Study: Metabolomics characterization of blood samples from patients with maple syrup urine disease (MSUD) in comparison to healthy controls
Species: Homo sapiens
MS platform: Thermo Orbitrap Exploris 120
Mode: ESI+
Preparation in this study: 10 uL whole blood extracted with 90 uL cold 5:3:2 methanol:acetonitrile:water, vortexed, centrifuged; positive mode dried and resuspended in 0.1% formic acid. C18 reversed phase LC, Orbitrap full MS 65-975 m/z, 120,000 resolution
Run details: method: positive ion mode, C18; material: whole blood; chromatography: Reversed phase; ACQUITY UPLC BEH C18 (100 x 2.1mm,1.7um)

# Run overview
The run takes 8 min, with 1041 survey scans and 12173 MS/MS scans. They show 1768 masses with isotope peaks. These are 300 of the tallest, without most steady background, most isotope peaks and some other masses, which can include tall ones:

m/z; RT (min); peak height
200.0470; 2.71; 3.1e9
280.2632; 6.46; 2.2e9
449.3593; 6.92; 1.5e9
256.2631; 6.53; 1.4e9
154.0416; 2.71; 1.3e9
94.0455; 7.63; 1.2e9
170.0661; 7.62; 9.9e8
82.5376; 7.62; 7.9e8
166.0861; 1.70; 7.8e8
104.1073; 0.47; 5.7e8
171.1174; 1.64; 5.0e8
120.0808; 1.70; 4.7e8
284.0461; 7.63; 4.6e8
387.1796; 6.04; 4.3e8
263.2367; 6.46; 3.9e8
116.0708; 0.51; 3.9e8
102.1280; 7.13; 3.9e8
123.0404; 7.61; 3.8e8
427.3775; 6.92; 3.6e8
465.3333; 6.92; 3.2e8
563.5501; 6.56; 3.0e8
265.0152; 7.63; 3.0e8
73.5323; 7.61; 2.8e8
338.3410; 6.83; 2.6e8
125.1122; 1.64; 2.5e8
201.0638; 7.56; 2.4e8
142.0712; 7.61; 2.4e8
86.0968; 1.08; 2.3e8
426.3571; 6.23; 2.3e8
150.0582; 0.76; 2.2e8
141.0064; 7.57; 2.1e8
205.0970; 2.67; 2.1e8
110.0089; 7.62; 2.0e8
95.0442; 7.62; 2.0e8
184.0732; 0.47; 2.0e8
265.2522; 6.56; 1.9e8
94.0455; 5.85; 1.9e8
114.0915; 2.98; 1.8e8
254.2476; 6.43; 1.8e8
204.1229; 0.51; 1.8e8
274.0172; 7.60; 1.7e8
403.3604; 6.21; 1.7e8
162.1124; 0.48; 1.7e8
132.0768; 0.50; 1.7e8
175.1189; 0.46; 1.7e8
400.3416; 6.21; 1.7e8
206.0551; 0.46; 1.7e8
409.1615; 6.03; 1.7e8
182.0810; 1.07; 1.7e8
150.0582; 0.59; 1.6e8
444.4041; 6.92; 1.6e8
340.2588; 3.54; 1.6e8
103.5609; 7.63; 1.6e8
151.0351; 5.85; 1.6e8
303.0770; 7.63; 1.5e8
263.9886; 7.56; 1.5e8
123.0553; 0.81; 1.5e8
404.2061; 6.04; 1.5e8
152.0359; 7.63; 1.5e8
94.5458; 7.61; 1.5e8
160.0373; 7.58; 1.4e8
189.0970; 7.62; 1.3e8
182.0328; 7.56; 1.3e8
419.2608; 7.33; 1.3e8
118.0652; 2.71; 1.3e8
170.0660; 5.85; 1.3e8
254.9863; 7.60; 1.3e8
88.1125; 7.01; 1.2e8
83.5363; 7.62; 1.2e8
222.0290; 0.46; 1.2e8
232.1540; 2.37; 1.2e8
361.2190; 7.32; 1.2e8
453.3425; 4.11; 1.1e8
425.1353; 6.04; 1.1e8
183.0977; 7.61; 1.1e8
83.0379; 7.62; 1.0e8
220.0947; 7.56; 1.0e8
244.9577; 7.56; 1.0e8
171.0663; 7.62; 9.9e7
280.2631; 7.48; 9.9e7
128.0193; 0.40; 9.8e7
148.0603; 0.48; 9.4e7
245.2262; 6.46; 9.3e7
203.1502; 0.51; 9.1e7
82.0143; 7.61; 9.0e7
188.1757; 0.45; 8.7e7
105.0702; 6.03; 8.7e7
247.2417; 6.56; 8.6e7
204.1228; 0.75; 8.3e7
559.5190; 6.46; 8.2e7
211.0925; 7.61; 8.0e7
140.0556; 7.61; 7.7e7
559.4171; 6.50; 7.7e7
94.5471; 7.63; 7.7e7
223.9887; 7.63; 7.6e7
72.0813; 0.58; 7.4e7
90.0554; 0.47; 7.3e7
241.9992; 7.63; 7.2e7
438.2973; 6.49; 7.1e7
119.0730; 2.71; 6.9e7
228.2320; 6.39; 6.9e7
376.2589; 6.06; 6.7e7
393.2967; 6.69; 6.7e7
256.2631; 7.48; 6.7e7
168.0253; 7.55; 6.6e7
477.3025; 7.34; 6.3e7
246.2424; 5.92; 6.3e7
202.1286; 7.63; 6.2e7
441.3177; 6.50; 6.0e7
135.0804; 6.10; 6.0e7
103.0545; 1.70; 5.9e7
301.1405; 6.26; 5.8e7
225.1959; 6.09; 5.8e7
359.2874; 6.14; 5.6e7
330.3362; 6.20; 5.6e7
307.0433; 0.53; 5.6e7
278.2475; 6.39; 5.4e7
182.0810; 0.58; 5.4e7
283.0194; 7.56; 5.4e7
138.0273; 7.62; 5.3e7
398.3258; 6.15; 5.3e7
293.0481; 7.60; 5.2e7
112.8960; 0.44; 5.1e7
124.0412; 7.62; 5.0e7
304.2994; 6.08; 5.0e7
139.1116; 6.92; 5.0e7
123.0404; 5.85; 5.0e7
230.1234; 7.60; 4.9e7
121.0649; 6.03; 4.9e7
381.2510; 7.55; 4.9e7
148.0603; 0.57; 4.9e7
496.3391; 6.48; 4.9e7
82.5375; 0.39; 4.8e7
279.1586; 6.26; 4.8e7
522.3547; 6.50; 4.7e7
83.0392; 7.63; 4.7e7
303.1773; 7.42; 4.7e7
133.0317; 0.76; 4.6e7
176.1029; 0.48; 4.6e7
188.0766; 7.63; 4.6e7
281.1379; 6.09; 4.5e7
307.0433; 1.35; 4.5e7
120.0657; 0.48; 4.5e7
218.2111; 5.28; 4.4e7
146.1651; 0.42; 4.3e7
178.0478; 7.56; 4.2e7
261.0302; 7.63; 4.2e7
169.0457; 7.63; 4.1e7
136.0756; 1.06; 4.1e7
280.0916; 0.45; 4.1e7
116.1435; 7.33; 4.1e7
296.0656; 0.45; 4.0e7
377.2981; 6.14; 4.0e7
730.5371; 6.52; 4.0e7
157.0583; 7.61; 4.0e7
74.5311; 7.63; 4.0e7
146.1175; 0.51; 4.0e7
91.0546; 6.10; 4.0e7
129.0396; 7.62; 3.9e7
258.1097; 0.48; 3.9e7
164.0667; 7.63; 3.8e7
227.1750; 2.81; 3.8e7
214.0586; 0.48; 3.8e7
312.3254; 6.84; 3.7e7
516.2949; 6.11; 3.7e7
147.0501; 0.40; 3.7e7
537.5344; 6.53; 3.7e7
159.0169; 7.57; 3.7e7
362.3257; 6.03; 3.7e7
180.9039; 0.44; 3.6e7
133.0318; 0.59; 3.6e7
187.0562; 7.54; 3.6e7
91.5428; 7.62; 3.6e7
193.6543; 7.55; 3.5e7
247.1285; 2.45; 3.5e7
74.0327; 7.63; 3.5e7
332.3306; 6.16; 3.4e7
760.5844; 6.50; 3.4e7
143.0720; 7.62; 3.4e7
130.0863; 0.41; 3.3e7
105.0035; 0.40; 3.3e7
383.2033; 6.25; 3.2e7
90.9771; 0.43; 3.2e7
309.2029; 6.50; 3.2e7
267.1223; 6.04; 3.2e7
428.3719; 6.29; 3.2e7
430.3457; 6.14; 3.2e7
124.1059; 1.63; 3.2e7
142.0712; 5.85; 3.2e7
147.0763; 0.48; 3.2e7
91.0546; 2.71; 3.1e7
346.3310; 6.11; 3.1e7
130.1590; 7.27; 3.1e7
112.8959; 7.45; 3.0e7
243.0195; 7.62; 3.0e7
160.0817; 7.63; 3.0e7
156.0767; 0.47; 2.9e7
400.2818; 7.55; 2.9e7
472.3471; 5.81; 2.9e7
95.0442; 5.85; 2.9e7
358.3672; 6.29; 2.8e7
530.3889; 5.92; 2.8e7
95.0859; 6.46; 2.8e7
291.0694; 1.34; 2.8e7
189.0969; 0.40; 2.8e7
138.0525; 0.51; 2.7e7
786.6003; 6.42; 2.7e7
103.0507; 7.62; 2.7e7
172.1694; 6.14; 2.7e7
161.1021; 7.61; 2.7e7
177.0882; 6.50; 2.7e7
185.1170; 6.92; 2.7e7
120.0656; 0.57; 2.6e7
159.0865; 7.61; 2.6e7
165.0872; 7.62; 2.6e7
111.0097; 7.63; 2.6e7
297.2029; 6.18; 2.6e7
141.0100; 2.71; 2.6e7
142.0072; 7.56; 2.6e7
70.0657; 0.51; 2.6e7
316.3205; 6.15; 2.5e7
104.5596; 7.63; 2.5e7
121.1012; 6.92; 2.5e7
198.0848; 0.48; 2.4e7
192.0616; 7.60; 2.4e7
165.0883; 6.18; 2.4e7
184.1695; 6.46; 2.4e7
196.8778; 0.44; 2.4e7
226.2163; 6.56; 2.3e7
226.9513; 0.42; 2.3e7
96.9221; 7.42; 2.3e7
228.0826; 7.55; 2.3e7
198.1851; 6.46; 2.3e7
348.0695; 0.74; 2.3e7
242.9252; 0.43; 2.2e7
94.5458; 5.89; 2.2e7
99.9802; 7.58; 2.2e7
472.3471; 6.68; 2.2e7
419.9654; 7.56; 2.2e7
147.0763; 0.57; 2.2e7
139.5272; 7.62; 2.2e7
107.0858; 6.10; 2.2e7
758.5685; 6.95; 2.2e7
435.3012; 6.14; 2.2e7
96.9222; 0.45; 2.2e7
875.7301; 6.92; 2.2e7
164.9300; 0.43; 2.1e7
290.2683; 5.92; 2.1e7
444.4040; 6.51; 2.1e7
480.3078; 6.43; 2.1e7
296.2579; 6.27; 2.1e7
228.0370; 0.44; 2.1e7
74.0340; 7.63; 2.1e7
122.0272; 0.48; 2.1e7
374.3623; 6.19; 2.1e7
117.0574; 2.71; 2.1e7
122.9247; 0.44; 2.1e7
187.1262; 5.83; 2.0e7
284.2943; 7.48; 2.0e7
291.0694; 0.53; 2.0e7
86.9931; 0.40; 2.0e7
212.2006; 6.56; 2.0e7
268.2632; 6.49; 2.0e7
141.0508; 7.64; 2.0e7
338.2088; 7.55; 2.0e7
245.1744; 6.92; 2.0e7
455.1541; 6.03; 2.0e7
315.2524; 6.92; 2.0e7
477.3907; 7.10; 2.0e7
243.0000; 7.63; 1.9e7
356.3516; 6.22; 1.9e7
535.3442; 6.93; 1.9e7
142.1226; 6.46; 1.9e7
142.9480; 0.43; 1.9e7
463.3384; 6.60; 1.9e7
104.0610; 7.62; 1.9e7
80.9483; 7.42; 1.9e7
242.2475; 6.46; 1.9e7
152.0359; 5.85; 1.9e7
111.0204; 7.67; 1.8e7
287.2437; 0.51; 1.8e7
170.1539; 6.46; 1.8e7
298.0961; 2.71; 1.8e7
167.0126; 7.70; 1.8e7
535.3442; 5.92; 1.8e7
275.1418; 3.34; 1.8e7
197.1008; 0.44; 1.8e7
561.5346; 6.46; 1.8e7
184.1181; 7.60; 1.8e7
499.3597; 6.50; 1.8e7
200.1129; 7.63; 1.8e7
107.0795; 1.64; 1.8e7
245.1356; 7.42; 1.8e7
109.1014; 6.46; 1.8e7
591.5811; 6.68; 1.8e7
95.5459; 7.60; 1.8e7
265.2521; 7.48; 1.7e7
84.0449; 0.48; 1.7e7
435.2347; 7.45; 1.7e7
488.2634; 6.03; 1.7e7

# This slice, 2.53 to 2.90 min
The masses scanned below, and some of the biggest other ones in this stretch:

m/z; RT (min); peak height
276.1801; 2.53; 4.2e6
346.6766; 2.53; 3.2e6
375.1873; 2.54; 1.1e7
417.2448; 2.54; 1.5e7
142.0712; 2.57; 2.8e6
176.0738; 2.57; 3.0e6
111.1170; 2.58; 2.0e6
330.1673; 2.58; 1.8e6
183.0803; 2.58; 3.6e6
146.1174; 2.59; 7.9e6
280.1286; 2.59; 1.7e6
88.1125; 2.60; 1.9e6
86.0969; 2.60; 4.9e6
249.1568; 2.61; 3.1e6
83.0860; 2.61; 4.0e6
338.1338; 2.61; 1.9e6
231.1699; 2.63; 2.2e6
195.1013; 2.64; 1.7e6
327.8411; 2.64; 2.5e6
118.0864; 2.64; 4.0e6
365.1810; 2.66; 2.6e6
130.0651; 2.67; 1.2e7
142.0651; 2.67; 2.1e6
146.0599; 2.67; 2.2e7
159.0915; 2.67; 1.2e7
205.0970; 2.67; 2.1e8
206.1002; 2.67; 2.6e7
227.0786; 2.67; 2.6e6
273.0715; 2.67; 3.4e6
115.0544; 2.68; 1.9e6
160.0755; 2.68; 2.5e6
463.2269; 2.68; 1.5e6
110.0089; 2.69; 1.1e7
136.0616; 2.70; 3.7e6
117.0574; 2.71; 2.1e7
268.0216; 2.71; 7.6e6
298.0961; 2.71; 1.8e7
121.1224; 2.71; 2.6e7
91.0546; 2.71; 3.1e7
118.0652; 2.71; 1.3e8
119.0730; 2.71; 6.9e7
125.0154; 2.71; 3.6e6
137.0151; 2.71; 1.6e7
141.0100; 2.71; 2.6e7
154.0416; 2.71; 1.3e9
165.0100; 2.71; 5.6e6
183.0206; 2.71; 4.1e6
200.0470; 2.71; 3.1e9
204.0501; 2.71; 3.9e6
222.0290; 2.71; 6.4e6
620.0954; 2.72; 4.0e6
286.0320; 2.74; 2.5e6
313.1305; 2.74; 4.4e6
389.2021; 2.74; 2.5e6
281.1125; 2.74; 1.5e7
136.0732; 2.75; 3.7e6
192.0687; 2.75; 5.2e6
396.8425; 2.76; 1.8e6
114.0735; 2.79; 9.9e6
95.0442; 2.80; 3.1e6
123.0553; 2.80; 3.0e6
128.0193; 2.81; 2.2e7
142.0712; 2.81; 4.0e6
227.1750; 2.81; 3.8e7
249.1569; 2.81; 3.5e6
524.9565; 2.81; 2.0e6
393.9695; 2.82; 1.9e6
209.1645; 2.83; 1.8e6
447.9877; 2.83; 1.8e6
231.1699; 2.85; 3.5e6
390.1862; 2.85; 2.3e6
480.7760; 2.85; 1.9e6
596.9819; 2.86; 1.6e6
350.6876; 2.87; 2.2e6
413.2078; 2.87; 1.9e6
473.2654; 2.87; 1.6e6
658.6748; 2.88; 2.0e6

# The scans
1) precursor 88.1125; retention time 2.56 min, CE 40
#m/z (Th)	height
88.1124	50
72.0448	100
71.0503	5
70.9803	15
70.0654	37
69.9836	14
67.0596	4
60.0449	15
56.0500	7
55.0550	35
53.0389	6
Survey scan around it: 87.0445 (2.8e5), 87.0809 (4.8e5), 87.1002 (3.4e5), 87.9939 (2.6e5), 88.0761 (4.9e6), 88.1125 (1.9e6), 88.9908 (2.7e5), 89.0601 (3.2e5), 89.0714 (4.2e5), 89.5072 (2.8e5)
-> No confident formula. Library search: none. The spectrum may be mixed.

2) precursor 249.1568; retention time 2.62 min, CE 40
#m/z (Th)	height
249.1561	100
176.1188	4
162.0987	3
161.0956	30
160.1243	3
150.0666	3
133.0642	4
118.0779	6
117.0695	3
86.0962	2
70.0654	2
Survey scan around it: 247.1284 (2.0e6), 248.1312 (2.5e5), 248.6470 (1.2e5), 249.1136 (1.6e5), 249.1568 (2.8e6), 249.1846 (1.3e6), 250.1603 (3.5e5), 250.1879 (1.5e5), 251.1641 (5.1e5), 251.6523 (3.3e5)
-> Small ions: 86.0962 C5H12N+, 70.0654 C4H8N+. No confident formula. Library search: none.

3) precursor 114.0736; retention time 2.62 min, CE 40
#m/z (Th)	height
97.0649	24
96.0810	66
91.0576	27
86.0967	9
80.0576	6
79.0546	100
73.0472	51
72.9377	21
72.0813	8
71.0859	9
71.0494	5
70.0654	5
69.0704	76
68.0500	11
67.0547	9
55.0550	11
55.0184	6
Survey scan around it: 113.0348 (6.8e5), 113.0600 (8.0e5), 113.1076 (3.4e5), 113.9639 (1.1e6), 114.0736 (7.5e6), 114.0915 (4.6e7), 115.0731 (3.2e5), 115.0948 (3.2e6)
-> No confident formula. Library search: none. The spectrum may be mixed.

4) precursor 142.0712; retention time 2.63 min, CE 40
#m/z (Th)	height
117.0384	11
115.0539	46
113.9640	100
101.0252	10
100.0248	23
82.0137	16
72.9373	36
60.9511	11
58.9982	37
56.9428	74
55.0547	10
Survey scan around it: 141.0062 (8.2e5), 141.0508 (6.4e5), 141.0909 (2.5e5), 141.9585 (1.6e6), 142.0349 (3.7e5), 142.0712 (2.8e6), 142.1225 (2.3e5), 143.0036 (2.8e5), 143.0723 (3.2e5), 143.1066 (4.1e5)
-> Likely inorganic or metal-containing ion. A better scan would help confirm this.

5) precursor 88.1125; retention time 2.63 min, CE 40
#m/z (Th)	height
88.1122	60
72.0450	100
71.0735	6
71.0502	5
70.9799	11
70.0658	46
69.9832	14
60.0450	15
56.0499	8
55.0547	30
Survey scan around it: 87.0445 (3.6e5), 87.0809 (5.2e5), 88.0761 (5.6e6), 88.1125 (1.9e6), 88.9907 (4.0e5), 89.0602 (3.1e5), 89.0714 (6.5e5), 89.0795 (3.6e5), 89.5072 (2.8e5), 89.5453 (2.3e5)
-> No confident formula. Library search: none. The spectrum may be mixed.

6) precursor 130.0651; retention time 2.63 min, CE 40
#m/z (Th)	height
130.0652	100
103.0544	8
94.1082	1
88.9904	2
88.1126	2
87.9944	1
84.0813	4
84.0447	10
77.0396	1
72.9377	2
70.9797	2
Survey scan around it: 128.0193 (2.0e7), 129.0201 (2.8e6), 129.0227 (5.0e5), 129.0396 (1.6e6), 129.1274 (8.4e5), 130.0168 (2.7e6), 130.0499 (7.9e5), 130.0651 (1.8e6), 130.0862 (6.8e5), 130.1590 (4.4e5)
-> Best ion formula, uncertain: C9H8N+. The spectrum may be mixed.

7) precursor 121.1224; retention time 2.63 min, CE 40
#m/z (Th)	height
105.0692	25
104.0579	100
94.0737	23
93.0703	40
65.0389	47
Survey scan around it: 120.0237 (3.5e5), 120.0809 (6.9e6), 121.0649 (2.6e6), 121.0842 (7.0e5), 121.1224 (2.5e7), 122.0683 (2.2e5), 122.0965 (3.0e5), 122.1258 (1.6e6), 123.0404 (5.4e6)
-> No confident formula. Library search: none.

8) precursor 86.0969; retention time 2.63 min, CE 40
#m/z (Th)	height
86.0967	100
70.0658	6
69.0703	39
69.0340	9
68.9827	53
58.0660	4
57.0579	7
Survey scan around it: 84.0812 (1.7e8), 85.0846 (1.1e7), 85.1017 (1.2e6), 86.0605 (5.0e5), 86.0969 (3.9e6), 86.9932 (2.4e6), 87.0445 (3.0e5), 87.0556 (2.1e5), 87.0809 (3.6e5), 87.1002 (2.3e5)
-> Likely formula C5H11N ([M+H]+, ion C5H12N+).

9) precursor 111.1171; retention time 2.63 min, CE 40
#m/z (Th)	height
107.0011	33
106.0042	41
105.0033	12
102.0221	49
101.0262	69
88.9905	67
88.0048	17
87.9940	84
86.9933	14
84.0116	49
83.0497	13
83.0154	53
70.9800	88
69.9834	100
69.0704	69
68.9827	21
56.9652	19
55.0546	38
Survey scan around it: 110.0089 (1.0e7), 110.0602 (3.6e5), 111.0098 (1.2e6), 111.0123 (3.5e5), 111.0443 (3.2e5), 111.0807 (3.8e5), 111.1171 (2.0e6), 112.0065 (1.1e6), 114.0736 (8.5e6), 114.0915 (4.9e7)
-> Composition C8H15+; not identified further. Possibly formed in the source. Some main peaks are unassigned, so the spectrum may be mixed. The spectrum may be mixed.

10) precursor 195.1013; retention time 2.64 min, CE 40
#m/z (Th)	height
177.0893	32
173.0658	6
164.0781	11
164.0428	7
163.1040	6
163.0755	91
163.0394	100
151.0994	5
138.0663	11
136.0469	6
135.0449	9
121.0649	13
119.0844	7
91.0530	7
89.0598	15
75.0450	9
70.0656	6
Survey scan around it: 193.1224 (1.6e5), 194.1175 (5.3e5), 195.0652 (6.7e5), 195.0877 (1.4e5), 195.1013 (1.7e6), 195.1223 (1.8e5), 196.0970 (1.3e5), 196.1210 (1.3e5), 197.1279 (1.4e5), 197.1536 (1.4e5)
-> Composition C11H15O3+; not identified further. A better scan would help confirm this.

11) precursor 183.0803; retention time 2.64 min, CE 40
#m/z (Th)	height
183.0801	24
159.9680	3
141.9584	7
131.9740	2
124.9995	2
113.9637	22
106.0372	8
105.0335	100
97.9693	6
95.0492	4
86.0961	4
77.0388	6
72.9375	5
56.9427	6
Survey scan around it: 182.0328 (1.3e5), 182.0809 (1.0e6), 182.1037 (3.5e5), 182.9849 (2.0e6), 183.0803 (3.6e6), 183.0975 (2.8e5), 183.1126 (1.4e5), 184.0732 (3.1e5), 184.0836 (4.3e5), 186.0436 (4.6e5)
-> Likely Benzophenone, O=C(c1ccccc1)c1ccccc1 (C13H10O, [M+H]+). Likely class: Benzene and substituted derivatives.
Fragment ions: 183.0801 precursor; 105.0335 C7H5O+ benzoyl; 95.0492 C6H7O+ (loss of C7H4); 77.0388 C6H5+ phenyl
Structure candidates for C13H10O [M+H]+, most likely first: Benzophenone, O=C(c1ccccc1)c1ccccc1 (0.83); other (0.17)

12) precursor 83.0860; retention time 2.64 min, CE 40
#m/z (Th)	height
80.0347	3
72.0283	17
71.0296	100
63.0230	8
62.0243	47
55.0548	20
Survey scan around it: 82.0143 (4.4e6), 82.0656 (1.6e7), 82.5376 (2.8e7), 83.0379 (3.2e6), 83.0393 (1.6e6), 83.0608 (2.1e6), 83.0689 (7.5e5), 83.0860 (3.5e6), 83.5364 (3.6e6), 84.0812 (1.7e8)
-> Small ions: 55.0548 C4H7+. No confident formula. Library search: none. The spectrum may be mixed.

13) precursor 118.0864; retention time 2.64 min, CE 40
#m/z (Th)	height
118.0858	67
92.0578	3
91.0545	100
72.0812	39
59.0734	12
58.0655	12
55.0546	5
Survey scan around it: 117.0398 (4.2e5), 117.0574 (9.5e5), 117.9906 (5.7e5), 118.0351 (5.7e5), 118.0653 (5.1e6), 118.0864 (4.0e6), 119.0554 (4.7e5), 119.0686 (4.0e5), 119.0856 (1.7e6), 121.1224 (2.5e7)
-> Composition C5H12NO2+; not identified further. The spectrum may be mixed.

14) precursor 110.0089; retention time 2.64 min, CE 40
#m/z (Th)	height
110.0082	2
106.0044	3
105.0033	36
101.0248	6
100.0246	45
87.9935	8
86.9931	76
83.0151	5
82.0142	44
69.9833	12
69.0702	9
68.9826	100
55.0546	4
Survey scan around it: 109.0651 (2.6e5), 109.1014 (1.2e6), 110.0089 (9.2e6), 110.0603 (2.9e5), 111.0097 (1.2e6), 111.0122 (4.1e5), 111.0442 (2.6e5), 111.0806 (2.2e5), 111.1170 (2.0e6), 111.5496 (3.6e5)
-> Reads as magnesium adduct ion (MgC3H4NO2+).

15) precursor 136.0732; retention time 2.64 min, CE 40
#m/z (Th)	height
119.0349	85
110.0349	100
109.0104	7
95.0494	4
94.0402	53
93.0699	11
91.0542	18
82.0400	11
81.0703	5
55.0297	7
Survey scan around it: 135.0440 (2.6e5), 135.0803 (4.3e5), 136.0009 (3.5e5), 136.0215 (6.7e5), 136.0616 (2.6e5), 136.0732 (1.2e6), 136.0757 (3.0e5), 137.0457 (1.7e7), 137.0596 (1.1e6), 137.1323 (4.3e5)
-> Small ions: 94.0402 C4H4N3+, 82.0400 C3H4N3+, 81.0703 C6H9+. No confident formula. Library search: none. The spectrum may be mixed.

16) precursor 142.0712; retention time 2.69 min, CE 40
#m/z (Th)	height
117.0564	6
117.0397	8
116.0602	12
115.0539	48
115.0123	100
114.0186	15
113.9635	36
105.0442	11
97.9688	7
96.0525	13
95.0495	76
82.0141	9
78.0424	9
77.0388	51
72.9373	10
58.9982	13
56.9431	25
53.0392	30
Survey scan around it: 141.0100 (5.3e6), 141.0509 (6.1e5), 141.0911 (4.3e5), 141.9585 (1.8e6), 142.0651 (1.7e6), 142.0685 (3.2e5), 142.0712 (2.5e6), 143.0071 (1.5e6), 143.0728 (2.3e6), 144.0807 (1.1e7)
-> Likely inorganic or metal-containing ion. A better scan would help confirm this. The spectrum may be mixed.

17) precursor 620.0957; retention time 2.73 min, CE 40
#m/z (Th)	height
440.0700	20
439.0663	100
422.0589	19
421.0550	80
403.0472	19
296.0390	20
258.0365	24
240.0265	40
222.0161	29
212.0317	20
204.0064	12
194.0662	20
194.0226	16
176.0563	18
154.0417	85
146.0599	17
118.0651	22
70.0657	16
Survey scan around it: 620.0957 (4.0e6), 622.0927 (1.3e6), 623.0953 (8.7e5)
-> Small ions: 118.0651 C8H8N+, 70.0657 C4H8N+. No confident formula. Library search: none.

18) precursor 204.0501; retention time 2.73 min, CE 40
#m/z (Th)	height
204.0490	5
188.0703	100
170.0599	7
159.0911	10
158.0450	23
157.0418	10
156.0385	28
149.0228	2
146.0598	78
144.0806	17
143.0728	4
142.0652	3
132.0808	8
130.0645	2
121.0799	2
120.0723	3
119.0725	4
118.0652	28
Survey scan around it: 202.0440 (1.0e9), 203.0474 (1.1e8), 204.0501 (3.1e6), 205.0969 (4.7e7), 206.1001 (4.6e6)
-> Neutral losses: CH2O2 to 158.0450. Small ions: 158.0450 C6H8NO4+. No confident formula. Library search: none.

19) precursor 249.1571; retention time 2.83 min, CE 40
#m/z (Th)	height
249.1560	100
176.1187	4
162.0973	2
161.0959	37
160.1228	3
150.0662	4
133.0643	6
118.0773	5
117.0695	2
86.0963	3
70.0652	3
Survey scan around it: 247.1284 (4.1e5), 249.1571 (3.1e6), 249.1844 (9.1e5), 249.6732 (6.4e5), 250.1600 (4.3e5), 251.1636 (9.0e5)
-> Small ions: 86.0963 C5H12N+, 70.0652 C4H8N+. Ranked ion formulas (unconfirmed): C12H22N2NaO2+, score 0.15. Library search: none.

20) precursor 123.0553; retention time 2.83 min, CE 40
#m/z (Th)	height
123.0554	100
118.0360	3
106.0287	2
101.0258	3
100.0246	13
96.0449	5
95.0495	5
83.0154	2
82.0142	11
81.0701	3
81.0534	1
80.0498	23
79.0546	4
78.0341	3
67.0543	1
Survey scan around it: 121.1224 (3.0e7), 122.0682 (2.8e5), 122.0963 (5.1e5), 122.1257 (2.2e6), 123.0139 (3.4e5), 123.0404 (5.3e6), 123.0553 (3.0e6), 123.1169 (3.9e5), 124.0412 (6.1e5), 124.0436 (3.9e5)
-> Tentatively Nicotinamide, NC(=O)c1cccnc1 (C6H6N2O, [M+H]+). The spectrum may be mixed.

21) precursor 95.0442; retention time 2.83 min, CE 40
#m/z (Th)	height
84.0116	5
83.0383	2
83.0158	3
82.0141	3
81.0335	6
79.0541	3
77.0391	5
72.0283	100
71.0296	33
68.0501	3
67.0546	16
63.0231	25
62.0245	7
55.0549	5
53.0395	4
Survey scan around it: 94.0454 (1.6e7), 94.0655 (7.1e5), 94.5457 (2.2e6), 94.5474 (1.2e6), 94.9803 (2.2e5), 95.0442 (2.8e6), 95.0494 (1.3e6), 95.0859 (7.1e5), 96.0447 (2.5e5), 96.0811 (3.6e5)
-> No confident formula. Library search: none. The spectrum may be mixed.

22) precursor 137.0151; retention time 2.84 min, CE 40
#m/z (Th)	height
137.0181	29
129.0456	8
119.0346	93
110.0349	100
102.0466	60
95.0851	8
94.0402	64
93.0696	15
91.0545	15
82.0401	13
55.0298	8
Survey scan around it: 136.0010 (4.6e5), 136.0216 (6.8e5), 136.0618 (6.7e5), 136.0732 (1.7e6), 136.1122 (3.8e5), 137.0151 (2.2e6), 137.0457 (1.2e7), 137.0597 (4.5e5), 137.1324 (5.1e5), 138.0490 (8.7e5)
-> Composition C8H6Cl+; not identified further. Another ion of the same compound would help confirm this. The spectrum may be mixed.

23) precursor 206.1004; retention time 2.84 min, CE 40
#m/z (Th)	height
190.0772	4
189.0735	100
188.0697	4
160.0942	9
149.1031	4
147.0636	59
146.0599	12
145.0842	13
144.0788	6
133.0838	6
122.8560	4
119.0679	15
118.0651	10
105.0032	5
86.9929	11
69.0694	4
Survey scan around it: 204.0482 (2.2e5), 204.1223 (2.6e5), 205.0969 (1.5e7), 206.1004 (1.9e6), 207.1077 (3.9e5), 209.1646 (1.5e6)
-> Composition C11H13N2O2+; not identified further. The selected precursor is its M+1 isotope peak.

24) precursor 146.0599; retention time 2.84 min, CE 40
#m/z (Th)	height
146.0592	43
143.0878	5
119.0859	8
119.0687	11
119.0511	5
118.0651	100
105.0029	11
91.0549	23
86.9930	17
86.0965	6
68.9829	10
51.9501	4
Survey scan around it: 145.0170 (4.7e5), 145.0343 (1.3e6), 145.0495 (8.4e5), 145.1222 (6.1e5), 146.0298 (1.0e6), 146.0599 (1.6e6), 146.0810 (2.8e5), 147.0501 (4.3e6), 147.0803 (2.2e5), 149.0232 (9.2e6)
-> Composition C9H8NO+; not identified further. A better scan would help confirm this.
Fragment ions: 146.0592 precursor; 118.0651 C8H8N+ (loss of CO); 91.0549 C7H7+ (loss of C2HNO)

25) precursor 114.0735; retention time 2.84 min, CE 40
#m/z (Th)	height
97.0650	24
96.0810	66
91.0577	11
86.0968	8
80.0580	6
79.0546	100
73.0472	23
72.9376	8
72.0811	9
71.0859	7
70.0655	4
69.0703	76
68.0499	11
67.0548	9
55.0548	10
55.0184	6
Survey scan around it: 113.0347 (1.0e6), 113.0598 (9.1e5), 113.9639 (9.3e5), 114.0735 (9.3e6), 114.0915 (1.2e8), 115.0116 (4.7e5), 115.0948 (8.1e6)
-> No confident formula. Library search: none. The spectrum may be mixed.

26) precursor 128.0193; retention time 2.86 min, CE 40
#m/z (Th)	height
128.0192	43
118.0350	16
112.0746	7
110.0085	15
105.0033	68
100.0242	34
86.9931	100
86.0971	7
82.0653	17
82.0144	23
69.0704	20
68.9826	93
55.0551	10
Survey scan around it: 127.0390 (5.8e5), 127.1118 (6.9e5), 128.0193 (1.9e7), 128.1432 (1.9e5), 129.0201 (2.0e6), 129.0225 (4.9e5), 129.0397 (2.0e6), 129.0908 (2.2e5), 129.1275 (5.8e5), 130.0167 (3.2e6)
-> Reads as magnesium adduct ion (MgC3H6NO3+).

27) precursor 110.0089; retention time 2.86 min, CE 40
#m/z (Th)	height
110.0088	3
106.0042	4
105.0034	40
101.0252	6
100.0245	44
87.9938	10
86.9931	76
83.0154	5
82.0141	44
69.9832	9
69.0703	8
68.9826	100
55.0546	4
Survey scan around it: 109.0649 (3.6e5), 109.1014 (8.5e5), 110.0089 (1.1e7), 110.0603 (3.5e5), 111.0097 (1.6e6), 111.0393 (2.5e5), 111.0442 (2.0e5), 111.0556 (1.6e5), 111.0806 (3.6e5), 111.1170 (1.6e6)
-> Reads as magnesium adduct ion (MgC3H4NO2+).

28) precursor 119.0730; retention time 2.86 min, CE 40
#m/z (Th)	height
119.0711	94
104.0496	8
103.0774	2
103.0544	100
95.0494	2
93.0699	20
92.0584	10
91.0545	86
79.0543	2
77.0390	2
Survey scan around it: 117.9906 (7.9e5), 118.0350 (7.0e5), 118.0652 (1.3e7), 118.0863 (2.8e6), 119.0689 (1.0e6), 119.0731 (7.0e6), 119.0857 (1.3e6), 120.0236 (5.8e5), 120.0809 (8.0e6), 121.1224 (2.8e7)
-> Small ions: 104.0496 C7H6N+, 103.0544 C8H7+, 91.0545 C7H7+. No confident formula. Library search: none.

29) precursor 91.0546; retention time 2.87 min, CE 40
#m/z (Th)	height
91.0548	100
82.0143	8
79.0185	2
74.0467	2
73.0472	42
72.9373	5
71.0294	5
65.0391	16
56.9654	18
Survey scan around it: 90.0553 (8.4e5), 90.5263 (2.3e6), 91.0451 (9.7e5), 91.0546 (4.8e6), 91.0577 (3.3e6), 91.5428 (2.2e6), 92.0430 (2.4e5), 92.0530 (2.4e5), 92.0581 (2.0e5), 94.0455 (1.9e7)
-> Likely siloxane background ion. The spectrum may be mixed.

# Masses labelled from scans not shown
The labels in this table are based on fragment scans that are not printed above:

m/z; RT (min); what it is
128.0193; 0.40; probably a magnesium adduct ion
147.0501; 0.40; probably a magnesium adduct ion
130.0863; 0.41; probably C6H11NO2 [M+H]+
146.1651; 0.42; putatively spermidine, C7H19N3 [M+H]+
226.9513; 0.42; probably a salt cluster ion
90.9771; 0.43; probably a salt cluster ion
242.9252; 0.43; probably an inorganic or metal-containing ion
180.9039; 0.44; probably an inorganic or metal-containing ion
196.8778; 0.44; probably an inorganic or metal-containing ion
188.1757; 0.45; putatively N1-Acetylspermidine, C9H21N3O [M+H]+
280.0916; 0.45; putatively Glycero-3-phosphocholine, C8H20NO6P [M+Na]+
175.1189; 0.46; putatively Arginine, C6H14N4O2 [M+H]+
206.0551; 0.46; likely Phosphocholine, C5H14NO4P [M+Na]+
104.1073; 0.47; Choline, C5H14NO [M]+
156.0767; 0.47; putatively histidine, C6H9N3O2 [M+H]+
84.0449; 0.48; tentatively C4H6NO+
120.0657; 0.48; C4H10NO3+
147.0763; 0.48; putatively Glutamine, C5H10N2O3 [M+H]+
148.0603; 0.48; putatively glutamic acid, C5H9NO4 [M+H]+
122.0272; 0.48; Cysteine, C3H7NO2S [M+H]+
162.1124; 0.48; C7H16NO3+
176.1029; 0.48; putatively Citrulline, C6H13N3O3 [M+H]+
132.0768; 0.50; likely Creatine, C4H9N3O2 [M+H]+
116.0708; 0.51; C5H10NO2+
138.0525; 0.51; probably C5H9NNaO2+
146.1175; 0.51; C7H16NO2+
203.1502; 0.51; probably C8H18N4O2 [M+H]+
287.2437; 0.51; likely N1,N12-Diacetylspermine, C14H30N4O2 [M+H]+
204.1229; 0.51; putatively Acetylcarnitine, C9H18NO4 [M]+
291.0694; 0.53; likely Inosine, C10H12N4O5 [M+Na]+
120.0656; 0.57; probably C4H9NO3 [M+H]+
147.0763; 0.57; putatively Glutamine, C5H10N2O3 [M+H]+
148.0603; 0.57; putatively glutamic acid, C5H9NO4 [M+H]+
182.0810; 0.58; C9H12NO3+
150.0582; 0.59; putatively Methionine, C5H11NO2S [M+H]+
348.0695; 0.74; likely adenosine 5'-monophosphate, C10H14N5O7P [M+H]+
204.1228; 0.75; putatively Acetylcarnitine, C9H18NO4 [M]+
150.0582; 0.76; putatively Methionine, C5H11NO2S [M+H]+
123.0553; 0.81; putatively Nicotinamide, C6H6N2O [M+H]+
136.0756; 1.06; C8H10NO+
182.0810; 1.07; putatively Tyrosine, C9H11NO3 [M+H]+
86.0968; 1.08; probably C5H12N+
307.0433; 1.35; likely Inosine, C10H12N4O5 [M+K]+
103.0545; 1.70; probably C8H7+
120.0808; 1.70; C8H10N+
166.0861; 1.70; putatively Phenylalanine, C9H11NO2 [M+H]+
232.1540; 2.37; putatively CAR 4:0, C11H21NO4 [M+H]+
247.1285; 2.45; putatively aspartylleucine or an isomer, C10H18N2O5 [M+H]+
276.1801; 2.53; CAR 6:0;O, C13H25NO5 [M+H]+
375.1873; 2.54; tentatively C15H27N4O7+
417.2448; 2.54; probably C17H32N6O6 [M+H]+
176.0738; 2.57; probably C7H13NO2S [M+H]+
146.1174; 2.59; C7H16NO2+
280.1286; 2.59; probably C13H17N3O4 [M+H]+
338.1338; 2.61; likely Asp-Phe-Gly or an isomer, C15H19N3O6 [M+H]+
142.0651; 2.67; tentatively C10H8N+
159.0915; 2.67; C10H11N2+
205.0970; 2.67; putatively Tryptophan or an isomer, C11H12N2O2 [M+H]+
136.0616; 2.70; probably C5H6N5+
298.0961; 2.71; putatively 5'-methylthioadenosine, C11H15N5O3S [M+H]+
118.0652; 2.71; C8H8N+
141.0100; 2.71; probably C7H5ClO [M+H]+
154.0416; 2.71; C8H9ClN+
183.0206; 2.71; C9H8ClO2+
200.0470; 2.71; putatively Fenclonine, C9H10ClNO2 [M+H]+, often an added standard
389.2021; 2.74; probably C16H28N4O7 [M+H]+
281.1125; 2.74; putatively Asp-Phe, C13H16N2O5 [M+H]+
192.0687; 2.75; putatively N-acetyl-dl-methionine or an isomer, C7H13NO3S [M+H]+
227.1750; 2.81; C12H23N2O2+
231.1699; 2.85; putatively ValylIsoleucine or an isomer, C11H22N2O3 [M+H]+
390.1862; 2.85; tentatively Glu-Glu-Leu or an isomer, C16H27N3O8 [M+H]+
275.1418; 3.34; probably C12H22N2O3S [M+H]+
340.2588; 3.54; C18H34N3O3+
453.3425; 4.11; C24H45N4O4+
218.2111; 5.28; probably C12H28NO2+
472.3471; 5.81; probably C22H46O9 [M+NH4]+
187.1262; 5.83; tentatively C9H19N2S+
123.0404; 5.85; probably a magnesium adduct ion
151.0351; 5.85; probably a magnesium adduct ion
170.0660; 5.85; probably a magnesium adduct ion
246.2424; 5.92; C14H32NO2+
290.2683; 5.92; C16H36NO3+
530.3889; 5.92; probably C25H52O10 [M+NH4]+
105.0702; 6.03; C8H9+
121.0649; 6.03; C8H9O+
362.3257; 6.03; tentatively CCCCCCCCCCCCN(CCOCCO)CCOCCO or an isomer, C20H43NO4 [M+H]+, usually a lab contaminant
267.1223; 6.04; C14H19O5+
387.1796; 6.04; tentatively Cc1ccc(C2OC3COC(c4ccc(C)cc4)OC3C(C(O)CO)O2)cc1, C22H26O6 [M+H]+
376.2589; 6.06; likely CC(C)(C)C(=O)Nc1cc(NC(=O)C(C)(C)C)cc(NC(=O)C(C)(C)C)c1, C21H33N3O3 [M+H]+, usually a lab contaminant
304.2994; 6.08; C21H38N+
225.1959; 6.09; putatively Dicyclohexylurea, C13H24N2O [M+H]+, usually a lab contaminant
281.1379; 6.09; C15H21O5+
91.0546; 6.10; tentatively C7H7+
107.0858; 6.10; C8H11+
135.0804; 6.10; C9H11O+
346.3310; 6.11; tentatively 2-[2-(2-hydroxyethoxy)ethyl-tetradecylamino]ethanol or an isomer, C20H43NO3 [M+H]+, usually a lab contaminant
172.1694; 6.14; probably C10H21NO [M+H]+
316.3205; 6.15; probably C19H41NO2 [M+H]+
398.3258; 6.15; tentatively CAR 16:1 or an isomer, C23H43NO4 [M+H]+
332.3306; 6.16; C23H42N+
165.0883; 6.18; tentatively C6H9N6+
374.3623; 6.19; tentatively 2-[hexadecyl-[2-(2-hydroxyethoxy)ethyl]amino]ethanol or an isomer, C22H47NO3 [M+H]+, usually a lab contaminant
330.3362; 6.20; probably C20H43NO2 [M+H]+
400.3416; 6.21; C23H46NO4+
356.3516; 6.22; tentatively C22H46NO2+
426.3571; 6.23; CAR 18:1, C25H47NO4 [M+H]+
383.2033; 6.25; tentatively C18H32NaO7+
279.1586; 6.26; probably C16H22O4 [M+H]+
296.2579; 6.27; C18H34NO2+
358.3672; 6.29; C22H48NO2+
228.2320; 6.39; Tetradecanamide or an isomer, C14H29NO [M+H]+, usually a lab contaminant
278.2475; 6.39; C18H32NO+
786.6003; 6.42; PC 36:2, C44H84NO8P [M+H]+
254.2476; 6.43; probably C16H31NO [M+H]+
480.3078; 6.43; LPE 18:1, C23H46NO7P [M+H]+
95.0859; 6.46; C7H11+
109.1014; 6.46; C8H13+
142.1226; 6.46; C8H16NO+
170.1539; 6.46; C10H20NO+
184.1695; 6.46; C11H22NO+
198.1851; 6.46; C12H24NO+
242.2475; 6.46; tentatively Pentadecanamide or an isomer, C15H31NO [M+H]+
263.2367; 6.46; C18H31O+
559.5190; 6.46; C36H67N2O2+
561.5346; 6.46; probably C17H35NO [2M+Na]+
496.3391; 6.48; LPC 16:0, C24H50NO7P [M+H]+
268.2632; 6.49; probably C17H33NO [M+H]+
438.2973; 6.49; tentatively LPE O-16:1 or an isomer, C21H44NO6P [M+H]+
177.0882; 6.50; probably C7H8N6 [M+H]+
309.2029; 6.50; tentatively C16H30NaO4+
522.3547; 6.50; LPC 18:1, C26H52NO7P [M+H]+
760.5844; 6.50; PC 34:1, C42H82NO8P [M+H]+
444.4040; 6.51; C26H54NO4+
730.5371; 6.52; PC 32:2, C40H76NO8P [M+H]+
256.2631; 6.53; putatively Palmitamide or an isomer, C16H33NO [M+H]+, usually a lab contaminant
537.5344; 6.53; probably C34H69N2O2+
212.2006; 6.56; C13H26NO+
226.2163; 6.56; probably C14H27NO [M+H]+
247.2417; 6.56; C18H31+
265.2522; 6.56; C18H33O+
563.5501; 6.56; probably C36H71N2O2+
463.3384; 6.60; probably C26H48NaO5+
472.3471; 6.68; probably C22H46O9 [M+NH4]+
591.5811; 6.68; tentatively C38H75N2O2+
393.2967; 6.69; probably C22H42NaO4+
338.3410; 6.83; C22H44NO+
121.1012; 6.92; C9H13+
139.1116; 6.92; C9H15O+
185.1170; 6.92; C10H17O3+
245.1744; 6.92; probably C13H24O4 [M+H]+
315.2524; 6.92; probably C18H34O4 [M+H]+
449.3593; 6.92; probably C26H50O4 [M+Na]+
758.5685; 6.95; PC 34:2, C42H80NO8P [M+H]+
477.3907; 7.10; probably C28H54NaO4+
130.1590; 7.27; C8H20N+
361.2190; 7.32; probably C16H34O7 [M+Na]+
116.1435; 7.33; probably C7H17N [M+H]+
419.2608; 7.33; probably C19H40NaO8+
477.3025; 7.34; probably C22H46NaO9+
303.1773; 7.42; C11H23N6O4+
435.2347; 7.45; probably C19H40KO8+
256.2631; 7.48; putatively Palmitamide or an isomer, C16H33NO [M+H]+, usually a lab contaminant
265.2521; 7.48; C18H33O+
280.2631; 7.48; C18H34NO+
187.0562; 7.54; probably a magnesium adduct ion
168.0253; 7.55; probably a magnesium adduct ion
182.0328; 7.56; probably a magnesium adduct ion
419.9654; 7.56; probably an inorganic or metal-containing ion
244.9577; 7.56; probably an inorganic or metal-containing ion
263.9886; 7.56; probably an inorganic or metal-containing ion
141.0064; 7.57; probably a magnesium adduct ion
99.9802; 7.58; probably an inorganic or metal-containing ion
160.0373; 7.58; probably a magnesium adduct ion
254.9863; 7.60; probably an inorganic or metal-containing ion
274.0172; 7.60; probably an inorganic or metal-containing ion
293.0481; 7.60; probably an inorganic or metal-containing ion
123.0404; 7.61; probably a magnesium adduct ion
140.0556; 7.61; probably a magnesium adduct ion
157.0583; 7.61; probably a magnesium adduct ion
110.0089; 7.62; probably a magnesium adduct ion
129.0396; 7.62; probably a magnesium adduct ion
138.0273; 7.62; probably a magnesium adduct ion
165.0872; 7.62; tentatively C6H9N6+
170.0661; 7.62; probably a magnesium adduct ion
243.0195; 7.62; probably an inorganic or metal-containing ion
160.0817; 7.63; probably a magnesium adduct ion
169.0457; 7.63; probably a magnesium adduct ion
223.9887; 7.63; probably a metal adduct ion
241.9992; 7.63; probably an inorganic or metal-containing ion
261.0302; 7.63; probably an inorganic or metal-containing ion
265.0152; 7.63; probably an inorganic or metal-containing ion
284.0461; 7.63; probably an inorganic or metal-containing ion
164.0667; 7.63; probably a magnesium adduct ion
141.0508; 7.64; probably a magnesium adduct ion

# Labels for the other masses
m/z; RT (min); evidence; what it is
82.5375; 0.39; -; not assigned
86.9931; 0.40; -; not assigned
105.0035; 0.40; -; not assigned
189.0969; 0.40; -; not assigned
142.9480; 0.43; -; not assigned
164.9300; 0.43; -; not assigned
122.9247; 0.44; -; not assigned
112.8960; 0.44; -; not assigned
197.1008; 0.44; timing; probably [M+Na]+ of the molecule that gives 175.1189 (putatively Arginine)
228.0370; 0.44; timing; probably [M+2Na-H]+ of the molecule that gives 206.0551 (likely Phosphocholine)
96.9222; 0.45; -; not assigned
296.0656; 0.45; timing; probably [M+K]+ of the molecule that gives 280.0916 (putatively Glycero-3-phosphocholine)
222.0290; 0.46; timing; probably [M+K]+ of the molecule that gives 206.0551 (likely Phosphocholine)
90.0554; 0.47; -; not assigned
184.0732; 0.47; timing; probably [M+H]+ of the molecule that gives 206.0551 (likely Phosphocholine)
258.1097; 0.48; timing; probably [M+H]+ of the molecule that gives 280.0916 (putatively Glycero-3-phosphocholine)
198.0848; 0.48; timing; probably [M+Na]+ of the molecule that gives 176.1029 (putatively Citrulline)
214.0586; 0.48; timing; probably [M+K]+ of the molecule that gives 176.1029 (putatively Citrulline)
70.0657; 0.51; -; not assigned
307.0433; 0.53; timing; probably [M+K]+ of the molecule that gives 291.0694 (likely Inosine)
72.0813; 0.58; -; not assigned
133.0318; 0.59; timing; probably [M+H-NH3]+ of the molecule that gives 150.0582 (putatively Methionine)
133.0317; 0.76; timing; probably [M+H-NH3]+ of the molecule that gives 150.0582 (putatively Methionine)
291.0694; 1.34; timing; probably [M+Na]+ of the molecule that gives 307.0433 (likely Inosine)
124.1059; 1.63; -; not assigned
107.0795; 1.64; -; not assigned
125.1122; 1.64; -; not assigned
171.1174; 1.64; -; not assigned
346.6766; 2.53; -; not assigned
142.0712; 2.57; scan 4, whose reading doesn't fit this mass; not assigned
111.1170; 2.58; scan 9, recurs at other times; probably C8H15+ (the spectrum may be mixed) (perhaps background, or a peak's tail)
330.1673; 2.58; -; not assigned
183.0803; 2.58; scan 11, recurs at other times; likely Benzophenone, C13H10O [M+H]+, usually a lab contaminant (perhaps background, or a peak's tail)
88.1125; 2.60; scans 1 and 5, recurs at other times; not assigned (perhaps background, or a peak's tail)
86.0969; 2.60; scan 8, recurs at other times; probably C5H11N [M+H]+ (perhaps background, or a peak's tail)
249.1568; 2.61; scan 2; not assigned
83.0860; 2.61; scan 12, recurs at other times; not assigned (perhaps background, or a peak's tail)
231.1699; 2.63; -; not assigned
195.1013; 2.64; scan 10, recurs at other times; probably C11H15O3+ (perhaps background, or a peak's tail)
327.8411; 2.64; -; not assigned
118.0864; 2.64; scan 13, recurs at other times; probably C5H12NO2+ (the spectrum may be mixed) (perhaps background, or a peak's tail)
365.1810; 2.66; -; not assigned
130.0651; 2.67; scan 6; tentatively C9H8N+ (the spectrum may be mixed)
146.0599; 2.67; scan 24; probably C9H8NO+
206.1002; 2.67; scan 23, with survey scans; probably an isotope peak of 205.0970
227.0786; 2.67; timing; probably [M+Na]+ of the molecule that gives 205.0970 (putatively Tryptophan or an isomer)
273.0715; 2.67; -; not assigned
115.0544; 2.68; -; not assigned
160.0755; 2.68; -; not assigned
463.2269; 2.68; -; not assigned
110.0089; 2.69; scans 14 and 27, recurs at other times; probably a magnesium adduct ion (perhaps background, or a peak's tail)
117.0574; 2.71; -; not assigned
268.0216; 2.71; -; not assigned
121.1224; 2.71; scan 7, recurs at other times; not assigned (perhaps background, or a peak's tail)
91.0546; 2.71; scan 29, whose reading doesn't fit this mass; not assigned
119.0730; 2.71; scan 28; not assigned
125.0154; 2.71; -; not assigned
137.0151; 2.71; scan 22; probably C8H6Cl+ (the spectrum may be mixed)
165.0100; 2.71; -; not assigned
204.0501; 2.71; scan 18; not assigned
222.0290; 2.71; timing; probably [M+Na]+ of the molecule that gives 200.0470 (putatively Fenclonine), often an added standard
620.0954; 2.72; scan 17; not assigned
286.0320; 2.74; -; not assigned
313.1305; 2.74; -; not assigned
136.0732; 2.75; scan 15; not assigned
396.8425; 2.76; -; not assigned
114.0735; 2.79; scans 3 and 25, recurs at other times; not assigned (perhaps background, or a peak's tail)
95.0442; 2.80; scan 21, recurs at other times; not assigned (perhaps background, or a peak's tail)
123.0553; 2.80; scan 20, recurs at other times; tentatively Nicotinamide, C6H6N2O [M+H]+ (the spectrum may be mixed) (perhaps background, or a peak's tail)
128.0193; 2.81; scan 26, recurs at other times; probably a magnesium adduct ion (perhaps background, or a peak's tail)
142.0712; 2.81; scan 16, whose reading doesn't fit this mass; not assigned
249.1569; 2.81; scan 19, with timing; probably [M+Na]+ of the molecule that gives 227.1750 (C12H22N2O2)
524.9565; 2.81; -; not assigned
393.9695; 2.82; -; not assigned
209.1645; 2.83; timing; probably [M+H-H2O]+ of the molecule that gives 227.1750 (C12H22N2O2)
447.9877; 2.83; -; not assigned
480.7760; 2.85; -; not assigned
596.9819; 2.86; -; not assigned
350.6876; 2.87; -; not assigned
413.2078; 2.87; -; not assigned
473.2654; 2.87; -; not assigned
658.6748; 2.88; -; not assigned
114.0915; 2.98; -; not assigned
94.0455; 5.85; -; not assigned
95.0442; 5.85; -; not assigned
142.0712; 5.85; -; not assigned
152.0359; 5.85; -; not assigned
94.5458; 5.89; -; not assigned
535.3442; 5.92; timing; probably [M+Na]+ of the molecule that gives 530.3889 (C25H52O10)
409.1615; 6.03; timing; probably [M+Na]+ of the molecule that gives 387.1796 (C22H26O6)
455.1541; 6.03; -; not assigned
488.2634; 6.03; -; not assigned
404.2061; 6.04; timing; probably [M+NH4]+ of the molecule that gives 387.1796 (C22H26O6)
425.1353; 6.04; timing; probably [M+K]+ of the molecule that gives 387.1796 (C22H26O6)
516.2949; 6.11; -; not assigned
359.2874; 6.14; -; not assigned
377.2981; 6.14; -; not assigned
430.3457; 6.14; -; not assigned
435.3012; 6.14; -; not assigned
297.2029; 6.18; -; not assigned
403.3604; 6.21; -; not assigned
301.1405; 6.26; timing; probably [M+Na]+ of the molecule that gives 279.1586 (C16H22O4)
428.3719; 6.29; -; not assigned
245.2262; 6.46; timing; probably [M+H-H2O]+ of the molecule that gives 263.2367 (C18H30O)
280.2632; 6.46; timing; probably [M+NH4]+ of the molecule that gives 263.2367 (C18H30O)
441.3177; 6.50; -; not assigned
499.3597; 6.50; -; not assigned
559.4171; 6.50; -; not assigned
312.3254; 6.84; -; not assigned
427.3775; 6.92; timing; probably [M+H]+ of the molecule that gives 449.3593 (C26H50O4)
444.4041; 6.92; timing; probably [M+NH4]+ of the molecule that gives 449.3593 (C26H50O4)
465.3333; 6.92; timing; probably [M+K]+ of the molecule that gives 449.3593 (C26H50O4)
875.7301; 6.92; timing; probably [2M+Na]+ of the molecule that gives 449.3593 (C26H50O4)
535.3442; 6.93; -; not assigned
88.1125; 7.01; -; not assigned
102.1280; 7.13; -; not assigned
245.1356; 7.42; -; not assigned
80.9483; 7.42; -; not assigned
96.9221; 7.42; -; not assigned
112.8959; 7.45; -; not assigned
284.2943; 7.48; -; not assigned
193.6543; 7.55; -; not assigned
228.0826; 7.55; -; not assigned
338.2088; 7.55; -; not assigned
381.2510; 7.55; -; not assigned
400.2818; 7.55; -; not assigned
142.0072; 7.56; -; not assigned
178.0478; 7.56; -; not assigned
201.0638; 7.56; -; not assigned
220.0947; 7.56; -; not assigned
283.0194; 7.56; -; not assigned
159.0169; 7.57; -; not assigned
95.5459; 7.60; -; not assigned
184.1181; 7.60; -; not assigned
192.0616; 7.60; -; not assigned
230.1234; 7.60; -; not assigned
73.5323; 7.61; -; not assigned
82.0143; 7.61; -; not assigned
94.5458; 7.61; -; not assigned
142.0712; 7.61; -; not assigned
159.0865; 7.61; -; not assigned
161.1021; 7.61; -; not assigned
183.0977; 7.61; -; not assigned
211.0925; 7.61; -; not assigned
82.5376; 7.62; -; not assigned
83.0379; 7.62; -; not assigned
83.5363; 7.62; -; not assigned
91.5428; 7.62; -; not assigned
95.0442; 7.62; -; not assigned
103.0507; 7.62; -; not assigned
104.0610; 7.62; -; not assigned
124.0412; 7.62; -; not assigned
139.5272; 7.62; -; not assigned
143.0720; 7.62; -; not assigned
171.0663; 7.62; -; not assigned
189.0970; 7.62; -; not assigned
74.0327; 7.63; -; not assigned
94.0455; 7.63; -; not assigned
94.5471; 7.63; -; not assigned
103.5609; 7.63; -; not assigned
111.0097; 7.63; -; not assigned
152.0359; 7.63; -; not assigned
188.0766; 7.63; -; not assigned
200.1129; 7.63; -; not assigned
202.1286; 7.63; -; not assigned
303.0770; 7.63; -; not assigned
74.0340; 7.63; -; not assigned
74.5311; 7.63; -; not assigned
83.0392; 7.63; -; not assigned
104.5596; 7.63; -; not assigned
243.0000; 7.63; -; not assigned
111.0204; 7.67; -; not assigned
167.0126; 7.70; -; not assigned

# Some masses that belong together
- At 0.45 min, 3 masses probably come from one molecule, putatively Glycero-3-phosphocholine (C8H20NO6P): 280.0916 [M+Na]+, 258.1097 [M+H]+ and 296.0656 [M+K]+.
- At 0.46 min, 2 masses probably come from one molecule, putatively Arginine (C6H14N4O2): 175.1189 [M+H]+ and 197.1008 [M+Na]+.
- At 0.46 min, 4 masses probably come from one molecule, likely Phosphocholine (C5H14NO4P): 206.0551 [M+Na]+, 184.0732 [M+H]+, 222.0290 [M+K]+ and 228.0370 [M+2Na-H]+.
- At 0.48 min, 3 masses probably come from one molecule, putatively Citrulline (C6H13N3O3): 176.1029 [M+H]+, 198.0848 [M+Na]+ and 214.0586 [M+K]+.
- At 0.53 min, 2 masses probably come from one molecule, likely Inosine (C10H12N4O5): 291.0694 [M+Na]+ and 307.0433 [M+K]+.
- At 0.59 min, 2 masses probably come from one molecule, putatively Methionine (C5H11NO2S): 150.0582 [M+H]+ and 133.0318 [M+H-NH3]+.
- At 0.76 min, 2 masses probably come from one molecule, putatively Methionine (C5H11NO2S): 150.0582 [M+H]+ and 133.0317 [M+H-NH3]+.
- At 1.35 min, 2 masses probably come from one molecule, likely Inosine (C10H12N4O5): 307.0433 [M+K]+ and 291.0694 [M+Na]+.
- At 2.67 min, 2 masses probably come from one molecule, putatively Tryptophan or an isomer (C11H12N2O2): 205.0970 [M+H]+ and 227.0786 [M+Na]+.
- At 2.71 min, 2 masses probably come from one molecule, putatively Fenclonine (C9H10ClNO2), often an added standard: 200.0470 [M+H]+ and 222.0290 [M+Na]+.
- At 2.81 min, 3 masses probably come from one molecule, C12H22N2O2: 227.1750 [M+H]+, 249.1569 [M+Na]+ and 209.1645 [M+H-H2O]+.
- At 5.92 min, 2 masses probably come from one molecule, C25H52O10: 530.3889 [M+NH4]+ and 535.3442 [M+Na]+.
- At 6.04 min, 4 masses probably come from one molecule, tentatively Cc1ccc(C2OC3COC(c4ccc(C)cc4)OC3C(C(O)CO)O2)cc1 (C22H26O6): 387.1796 [M+H]+, 409.1615 [M+Na]+, 404.2061 [M+NH4]+ and 425.1353 [M+K]+.
- At 6.26 min, 2 masses probably come from one molecule, C16H22O4: 279.1586 [M+H]+ and 301.1405 [M+Na]+.
- At 6.46 min, 3 masses probably come from one molecule, C18H30O: 263.2367 [M+H]+, 280.2632 [M+NH4]+ and 245.2262 [M+H-H2O]+.
- At 6.92 min, 5 masses probably come from one molecule, C26H50O4: 449.3593 [M+Na]+, 427.3775 [M+H]+, 444.4041 [M+NH4]+, 465.3333 [M+K]+ and 875.7301 [2M+Na]+.